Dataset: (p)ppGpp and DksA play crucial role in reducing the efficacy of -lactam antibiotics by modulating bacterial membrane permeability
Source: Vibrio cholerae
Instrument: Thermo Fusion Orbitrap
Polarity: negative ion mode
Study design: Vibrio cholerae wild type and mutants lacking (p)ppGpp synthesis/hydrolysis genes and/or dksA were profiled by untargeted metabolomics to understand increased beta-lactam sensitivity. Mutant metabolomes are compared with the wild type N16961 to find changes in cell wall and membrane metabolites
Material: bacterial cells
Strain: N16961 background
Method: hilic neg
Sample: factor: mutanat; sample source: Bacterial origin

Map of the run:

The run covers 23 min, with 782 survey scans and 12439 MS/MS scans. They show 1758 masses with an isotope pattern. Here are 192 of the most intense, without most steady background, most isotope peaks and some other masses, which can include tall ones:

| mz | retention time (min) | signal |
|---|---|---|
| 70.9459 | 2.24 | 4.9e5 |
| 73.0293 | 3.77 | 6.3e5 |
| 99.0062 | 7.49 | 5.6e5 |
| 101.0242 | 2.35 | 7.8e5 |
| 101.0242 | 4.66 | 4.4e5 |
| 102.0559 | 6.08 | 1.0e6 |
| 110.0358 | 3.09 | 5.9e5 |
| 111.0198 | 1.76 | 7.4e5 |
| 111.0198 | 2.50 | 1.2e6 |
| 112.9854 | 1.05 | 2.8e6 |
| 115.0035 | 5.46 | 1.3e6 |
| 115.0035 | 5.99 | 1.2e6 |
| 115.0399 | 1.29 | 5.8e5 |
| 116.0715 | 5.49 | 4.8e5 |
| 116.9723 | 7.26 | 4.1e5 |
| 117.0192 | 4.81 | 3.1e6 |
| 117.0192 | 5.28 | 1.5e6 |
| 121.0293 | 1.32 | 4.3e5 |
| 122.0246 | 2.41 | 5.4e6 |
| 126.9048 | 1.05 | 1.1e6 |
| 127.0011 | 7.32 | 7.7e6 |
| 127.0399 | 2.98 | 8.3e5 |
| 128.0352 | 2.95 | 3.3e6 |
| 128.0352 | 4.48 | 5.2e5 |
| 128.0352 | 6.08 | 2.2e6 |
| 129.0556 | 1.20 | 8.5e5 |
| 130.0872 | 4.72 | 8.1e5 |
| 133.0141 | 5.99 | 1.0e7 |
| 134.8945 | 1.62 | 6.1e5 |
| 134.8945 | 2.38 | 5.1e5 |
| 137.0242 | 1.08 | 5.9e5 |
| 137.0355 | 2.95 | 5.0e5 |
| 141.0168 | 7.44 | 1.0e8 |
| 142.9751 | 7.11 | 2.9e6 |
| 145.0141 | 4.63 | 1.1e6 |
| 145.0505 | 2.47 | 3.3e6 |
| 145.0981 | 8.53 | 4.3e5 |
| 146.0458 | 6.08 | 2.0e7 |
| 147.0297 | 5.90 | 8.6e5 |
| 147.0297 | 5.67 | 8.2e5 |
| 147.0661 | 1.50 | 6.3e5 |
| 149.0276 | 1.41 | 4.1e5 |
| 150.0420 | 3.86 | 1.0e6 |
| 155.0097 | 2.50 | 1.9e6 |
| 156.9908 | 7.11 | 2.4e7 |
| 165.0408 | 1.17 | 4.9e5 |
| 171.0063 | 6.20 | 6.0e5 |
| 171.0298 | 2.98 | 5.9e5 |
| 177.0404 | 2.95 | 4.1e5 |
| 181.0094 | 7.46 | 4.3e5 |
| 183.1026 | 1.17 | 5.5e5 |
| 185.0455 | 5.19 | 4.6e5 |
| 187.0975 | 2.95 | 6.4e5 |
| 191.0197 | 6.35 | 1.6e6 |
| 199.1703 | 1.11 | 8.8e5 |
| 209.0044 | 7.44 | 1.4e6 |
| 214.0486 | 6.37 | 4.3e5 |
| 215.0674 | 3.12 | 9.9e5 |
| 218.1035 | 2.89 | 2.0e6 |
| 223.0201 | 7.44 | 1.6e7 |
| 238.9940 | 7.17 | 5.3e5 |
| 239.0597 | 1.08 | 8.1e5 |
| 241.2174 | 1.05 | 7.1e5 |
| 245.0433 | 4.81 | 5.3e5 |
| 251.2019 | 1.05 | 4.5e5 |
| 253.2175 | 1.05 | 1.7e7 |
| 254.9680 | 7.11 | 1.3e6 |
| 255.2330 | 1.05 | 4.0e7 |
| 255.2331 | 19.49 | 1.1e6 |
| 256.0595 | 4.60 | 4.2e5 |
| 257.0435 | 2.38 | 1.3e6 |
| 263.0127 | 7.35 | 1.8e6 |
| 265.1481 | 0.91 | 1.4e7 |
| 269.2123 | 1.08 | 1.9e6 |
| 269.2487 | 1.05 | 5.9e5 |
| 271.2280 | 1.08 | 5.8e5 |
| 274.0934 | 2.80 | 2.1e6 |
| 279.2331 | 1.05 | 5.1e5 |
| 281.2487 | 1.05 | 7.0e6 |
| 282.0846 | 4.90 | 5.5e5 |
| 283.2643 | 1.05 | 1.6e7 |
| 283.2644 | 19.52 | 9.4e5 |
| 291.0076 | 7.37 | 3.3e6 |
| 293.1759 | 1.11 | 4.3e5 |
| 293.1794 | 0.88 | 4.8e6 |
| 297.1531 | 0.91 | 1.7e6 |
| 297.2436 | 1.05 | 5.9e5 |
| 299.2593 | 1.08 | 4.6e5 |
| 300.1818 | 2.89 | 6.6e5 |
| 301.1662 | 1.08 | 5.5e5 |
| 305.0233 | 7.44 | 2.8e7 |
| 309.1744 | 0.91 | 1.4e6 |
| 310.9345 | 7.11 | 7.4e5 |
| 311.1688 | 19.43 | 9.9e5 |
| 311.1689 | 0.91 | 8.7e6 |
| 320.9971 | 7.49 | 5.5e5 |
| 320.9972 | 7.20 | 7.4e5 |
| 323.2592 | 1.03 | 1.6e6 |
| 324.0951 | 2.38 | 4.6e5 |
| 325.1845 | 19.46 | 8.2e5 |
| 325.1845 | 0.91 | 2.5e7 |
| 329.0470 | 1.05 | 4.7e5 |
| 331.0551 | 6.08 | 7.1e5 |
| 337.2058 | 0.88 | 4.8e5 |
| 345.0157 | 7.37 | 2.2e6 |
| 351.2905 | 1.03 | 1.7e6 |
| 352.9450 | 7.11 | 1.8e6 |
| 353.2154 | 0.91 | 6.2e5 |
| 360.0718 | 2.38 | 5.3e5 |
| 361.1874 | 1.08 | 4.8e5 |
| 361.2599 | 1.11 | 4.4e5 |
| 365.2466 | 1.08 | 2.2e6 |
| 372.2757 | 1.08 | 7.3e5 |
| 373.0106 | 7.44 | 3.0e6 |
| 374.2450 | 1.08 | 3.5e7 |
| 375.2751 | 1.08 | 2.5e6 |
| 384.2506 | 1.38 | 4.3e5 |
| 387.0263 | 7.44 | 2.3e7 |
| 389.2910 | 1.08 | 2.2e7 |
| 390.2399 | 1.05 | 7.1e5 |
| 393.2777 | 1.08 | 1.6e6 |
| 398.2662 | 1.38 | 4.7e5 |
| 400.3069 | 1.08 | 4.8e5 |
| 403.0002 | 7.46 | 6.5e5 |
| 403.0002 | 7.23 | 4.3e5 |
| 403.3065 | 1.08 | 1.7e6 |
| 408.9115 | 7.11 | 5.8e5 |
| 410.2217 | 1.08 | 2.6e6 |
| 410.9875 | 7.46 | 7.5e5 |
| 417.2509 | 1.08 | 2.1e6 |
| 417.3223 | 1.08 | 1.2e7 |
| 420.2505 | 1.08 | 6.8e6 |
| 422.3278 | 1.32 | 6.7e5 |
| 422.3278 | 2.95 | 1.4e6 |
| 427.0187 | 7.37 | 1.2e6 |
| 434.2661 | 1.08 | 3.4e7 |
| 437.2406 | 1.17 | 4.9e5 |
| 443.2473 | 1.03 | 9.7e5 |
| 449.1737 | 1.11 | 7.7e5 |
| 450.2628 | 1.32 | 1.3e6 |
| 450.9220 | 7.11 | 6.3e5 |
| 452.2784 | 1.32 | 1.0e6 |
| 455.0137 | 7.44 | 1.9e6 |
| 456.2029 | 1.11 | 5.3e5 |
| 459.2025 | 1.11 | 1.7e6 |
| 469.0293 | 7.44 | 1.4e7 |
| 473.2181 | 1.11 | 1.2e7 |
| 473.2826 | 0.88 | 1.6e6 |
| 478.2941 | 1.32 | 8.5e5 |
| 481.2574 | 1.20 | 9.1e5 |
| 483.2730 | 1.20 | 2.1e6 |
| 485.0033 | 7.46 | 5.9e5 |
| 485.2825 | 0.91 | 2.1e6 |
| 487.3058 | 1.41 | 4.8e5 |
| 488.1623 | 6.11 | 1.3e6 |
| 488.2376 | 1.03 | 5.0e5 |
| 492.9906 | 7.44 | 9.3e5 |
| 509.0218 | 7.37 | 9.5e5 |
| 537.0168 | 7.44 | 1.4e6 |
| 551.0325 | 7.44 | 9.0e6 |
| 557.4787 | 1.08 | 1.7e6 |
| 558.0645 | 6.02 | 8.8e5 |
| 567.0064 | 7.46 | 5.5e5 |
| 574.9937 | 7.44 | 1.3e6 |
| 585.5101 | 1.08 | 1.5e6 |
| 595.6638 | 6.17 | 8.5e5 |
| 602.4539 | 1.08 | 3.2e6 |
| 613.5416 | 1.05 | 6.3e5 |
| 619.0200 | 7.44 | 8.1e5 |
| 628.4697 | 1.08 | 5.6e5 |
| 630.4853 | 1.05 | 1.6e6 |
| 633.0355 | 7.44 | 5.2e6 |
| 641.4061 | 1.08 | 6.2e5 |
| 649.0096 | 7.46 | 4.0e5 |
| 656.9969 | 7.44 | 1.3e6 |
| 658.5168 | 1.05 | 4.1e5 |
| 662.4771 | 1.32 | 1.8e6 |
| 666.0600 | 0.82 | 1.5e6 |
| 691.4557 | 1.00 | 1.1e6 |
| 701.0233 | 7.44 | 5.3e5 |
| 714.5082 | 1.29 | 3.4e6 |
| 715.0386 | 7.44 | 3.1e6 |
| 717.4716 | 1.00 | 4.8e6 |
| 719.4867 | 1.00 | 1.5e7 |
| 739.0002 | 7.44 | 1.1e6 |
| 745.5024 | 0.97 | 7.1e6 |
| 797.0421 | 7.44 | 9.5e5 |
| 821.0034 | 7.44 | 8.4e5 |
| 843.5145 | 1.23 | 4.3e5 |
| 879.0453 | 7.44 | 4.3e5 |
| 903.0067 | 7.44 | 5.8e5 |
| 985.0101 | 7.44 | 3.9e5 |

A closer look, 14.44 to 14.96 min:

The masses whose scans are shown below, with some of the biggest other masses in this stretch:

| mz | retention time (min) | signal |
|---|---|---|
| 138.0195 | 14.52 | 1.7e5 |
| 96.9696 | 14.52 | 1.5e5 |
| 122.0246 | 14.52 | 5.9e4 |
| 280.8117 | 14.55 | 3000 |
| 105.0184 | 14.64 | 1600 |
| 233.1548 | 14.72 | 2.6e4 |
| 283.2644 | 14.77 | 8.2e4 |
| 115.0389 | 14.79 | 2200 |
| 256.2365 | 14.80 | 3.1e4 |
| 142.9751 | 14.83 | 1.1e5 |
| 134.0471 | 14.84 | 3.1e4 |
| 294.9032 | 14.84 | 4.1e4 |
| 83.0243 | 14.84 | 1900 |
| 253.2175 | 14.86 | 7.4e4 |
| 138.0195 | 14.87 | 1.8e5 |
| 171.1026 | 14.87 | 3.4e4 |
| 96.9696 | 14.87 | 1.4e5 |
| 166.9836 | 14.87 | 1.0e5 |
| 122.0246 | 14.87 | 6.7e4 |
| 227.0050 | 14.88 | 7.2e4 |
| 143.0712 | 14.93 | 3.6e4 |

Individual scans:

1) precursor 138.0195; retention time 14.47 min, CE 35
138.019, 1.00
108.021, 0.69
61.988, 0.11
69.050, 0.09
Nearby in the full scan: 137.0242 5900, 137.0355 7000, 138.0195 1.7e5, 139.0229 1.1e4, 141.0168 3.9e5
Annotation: Composition C6H4NO3-; not identified further.

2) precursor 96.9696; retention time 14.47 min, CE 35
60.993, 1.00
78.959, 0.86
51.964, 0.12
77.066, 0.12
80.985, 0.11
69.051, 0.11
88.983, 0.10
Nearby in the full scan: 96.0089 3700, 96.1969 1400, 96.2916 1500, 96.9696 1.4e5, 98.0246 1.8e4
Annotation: Ion CH2ClO3-, likely [M-H]- of CH3ClO3; structure open. This scan alone may not settle the call.
Assigned peaks: 60.993 CHO3- (loss of HCl); 78.959 CClO2- (loss of H2O)
Chance of each structure: chloromethanetriol, OC(O)(O)Cl as [M-H]- 0.24; Carbonic acid, O=C(O)O as [M+Cl]- 0.06; other 0.70

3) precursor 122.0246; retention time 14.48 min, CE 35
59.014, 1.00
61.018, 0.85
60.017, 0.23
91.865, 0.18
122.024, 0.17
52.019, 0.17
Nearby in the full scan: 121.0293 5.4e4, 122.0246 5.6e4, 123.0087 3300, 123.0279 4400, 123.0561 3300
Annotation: Composition C6H4NO2-; not identified further. This scan alone may not settle the call.

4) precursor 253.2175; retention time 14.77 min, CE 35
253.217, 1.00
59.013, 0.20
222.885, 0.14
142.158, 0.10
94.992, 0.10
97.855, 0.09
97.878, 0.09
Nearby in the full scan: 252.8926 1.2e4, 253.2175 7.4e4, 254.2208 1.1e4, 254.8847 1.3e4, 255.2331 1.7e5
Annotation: Best ion formula, uncertain: C16H29O2-.

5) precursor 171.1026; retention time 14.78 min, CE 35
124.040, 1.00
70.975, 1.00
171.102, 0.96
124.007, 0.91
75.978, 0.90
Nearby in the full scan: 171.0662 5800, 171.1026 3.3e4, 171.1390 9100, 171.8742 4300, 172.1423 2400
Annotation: Best ion formula, uncertain: C9H15O3-. Much of the strong signal is not assigned to this ion.

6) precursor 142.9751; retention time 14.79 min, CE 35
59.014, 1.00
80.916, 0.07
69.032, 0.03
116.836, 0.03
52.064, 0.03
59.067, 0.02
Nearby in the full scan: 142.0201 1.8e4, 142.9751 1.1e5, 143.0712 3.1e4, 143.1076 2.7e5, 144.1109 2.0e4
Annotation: Best ion formula, uncertain: C2H4ClO5-. This ion alone may not settle the call. The spectrum may be mixed.

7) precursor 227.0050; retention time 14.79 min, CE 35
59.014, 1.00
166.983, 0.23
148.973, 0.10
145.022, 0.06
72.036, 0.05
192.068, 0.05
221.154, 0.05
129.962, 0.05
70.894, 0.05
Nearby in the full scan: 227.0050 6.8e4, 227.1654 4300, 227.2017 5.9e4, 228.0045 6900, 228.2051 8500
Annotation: Precursor loses C2H4O2 to 166.983.

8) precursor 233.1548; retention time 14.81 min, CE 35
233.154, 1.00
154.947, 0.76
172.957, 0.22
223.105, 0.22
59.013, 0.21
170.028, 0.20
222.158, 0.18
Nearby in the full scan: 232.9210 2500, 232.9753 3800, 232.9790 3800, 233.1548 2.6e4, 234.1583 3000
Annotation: Best ion formula, uncertain: C15H21O2-. This scan alone may not settle the call. Much of the strong signal is not assigned to this ion.

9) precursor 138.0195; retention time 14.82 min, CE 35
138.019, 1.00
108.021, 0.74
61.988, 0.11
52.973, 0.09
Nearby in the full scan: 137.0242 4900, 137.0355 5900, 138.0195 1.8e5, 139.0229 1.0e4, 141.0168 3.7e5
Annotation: Composition C6H4NO3-; not identified further.

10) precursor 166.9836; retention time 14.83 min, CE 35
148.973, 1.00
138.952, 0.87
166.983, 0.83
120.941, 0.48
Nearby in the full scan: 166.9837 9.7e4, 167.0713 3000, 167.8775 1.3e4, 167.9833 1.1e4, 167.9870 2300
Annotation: Likely inorganic or metal-containing ion. This scan alone may not settle the call.

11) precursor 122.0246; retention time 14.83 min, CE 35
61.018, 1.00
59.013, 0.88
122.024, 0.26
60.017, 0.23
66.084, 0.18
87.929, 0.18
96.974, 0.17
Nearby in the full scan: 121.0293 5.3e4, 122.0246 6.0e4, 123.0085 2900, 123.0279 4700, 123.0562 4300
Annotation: Composition C6H4NO2-; not identified further. This scan alone may not settle the call.

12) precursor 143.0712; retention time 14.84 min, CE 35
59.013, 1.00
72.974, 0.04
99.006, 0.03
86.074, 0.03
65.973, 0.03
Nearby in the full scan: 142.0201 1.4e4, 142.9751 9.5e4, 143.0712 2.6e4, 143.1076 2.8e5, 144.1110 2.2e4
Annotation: Ion C7H11O3-, likely [M-H]- of C7H12O3; structure open. The spectrum may be mixed.
Assigned peaks: 59.013 C2H3O2- (loss of C5H8O)

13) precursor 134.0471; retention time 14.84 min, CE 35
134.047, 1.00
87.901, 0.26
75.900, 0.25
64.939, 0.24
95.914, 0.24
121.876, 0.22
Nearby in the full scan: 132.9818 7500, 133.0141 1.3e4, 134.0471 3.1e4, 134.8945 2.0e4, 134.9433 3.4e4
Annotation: Best ion formula, uncertain: C5H4N5-. This scan alone may not settle the call. Much of the strong signal is not assigned to this ion.

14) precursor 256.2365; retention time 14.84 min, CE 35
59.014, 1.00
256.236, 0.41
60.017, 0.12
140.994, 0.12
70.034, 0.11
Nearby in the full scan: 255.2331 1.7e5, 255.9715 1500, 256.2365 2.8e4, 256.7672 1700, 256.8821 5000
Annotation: Ion C16H31O2-, likely [M-H]- of C16H32O2; structure open. The selected precursor is its M+1 isotope peak.

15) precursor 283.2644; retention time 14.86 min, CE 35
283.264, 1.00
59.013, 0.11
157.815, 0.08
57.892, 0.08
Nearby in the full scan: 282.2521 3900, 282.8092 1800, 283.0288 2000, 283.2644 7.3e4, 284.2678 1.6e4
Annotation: Ion C18H35O2-, likely [M-H]- of C18H36O2; structure open.

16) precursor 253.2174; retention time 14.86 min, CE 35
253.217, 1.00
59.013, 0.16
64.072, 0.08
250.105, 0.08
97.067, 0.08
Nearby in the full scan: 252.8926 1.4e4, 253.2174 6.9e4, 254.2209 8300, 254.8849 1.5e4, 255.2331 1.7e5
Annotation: Ion C16H29O2-, likely [M-H]- of C16H30O2; structure open.

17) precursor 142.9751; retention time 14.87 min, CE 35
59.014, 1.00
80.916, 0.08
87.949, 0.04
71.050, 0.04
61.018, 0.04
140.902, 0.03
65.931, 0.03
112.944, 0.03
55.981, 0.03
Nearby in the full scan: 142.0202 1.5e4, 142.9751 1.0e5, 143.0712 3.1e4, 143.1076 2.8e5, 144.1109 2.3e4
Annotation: Best ion formula, uncertain: C2H4ClO5-. This ion alone may not settle the call. The spectrum may be mixed.

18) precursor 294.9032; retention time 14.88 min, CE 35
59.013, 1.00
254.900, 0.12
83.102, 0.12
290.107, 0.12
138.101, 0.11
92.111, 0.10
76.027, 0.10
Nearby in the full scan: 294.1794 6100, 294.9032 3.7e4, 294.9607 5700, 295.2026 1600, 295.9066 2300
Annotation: Probably not a sample metabolite as such: salt cluster ion, C4H6O8ClK2-. This scan alone may not settle the call.

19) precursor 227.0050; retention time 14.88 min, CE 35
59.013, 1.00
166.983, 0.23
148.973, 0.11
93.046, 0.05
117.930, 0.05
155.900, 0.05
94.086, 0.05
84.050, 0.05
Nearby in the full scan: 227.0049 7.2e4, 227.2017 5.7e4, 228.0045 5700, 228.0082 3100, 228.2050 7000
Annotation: Precursor loses C2H4O2 to 166.983. Tentative formulas, best first: C6H11O5S2- 0.16.

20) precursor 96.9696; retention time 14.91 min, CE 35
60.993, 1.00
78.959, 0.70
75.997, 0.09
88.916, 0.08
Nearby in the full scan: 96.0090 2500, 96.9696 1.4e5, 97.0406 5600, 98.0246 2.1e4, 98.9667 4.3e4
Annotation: Ion CH2ClO3-, likely [M-H]- of CH3ClO3; structure open. This scan alone may not settle the call.
Assigned peaks: 60.993 CHO3- (loss of HCl); 78.959 CClO2- (loss of H2O)
Chance of each structure: chloromethanetriol, OC(O)(O)Cl as [M-H]- 0.21; Carbonic acid, O=C(O)O as [M+Cl]- 0.08; other 0.71

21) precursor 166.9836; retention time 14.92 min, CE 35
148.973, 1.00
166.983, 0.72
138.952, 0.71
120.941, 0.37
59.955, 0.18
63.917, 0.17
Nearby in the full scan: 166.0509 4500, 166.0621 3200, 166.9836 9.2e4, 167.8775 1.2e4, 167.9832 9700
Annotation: Likely inorganic or metal-containing ion.

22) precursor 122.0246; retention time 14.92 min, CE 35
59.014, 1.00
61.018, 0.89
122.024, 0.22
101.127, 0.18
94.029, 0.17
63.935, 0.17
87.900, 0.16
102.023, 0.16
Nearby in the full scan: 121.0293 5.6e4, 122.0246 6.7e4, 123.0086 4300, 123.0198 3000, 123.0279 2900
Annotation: Ion C6H4NO2-, likely [M-H]- of C6H5NO2; structure open.

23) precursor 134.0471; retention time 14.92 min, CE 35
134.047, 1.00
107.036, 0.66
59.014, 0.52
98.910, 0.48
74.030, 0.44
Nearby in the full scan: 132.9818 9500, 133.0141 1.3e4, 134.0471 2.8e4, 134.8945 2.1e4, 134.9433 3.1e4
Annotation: Best ion formula, uncertain: C5H4N5-.

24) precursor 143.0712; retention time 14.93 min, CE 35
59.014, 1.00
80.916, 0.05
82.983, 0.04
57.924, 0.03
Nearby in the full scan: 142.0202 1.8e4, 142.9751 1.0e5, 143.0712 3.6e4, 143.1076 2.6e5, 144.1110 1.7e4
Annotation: Ion C7H11O3-, likely [M-H]- of C7H12O3; structure open. The spectrum may be mixed.
Assigned peaks: 59.014 C2H3O2- (loss of C5H8O)

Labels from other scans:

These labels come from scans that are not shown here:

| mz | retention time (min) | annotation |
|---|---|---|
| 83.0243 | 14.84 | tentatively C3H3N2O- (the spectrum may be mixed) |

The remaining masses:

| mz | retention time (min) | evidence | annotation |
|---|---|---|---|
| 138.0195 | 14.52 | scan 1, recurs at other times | probably C6H4NO3- (perhaps background, or a peak's tail) |
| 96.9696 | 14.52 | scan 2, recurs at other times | probably CH3ClO3 [M-H]- (perhaps background, or a peak's tail) |
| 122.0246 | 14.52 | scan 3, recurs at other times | probably C6H4NO2- (perhaps background, or a peak's tail) |
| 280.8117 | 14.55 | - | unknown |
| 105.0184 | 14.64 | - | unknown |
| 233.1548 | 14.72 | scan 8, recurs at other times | tentatively C15H21O2- (the spectrum may be mixed) (perhaps background, or a peak's tail) |
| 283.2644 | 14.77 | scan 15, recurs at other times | probably C18H36O2 [M-H]- (perhaps background, or a peak's tail) |
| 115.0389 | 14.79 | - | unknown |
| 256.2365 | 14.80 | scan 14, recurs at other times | perhaps an isotope peak of C16H31O2- (perhaps background, or a peak's tail) |
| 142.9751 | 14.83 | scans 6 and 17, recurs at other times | tentatively C2H4ClO5- (the spectrum may be mixed) (perhaps background, or a peak's tail) |
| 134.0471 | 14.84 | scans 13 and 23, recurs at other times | tentatively C5H4N5- (the spectrum may be mixed) (perhaps background, or a peak's tail) |
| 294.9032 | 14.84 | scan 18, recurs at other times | probably a salt cluster ion (perhaps background, or a peak's tail) |
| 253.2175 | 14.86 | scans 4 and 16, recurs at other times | probably C16H30O2 [M-H]- (perhaps background, or a peak's tail) |
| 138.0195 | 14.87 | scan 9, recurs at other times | probably C6H4NO3- (perhaps background, or a peak's tail) |
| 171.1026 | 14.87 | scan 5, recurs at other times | tentatively C9H15O3- (the spectrum may be mixed) (perhaps background, or a peak's tail) |
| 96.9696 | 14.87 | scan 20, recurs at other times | probably CH3ClO3 [M-H]- (perhaps background, or a peak's tail) |
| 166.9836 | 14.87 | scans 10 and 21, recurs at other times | probably an inorganic or metal-containing ion (perhaps background, or a peak's tail) |
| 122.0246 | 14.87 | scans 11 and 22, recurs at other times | probably C6H5NO2 [M-H]- (perhaps background, or a peak's tail) |
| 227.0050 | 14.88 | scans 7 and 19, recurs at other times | unknown (perhaps background, or a peak's tail) |
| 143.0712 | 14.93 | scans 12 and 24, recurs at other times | probably C7H12O3 [M-H]- (the spectrum may be mixed) (perhaps background, or a peak's tail) |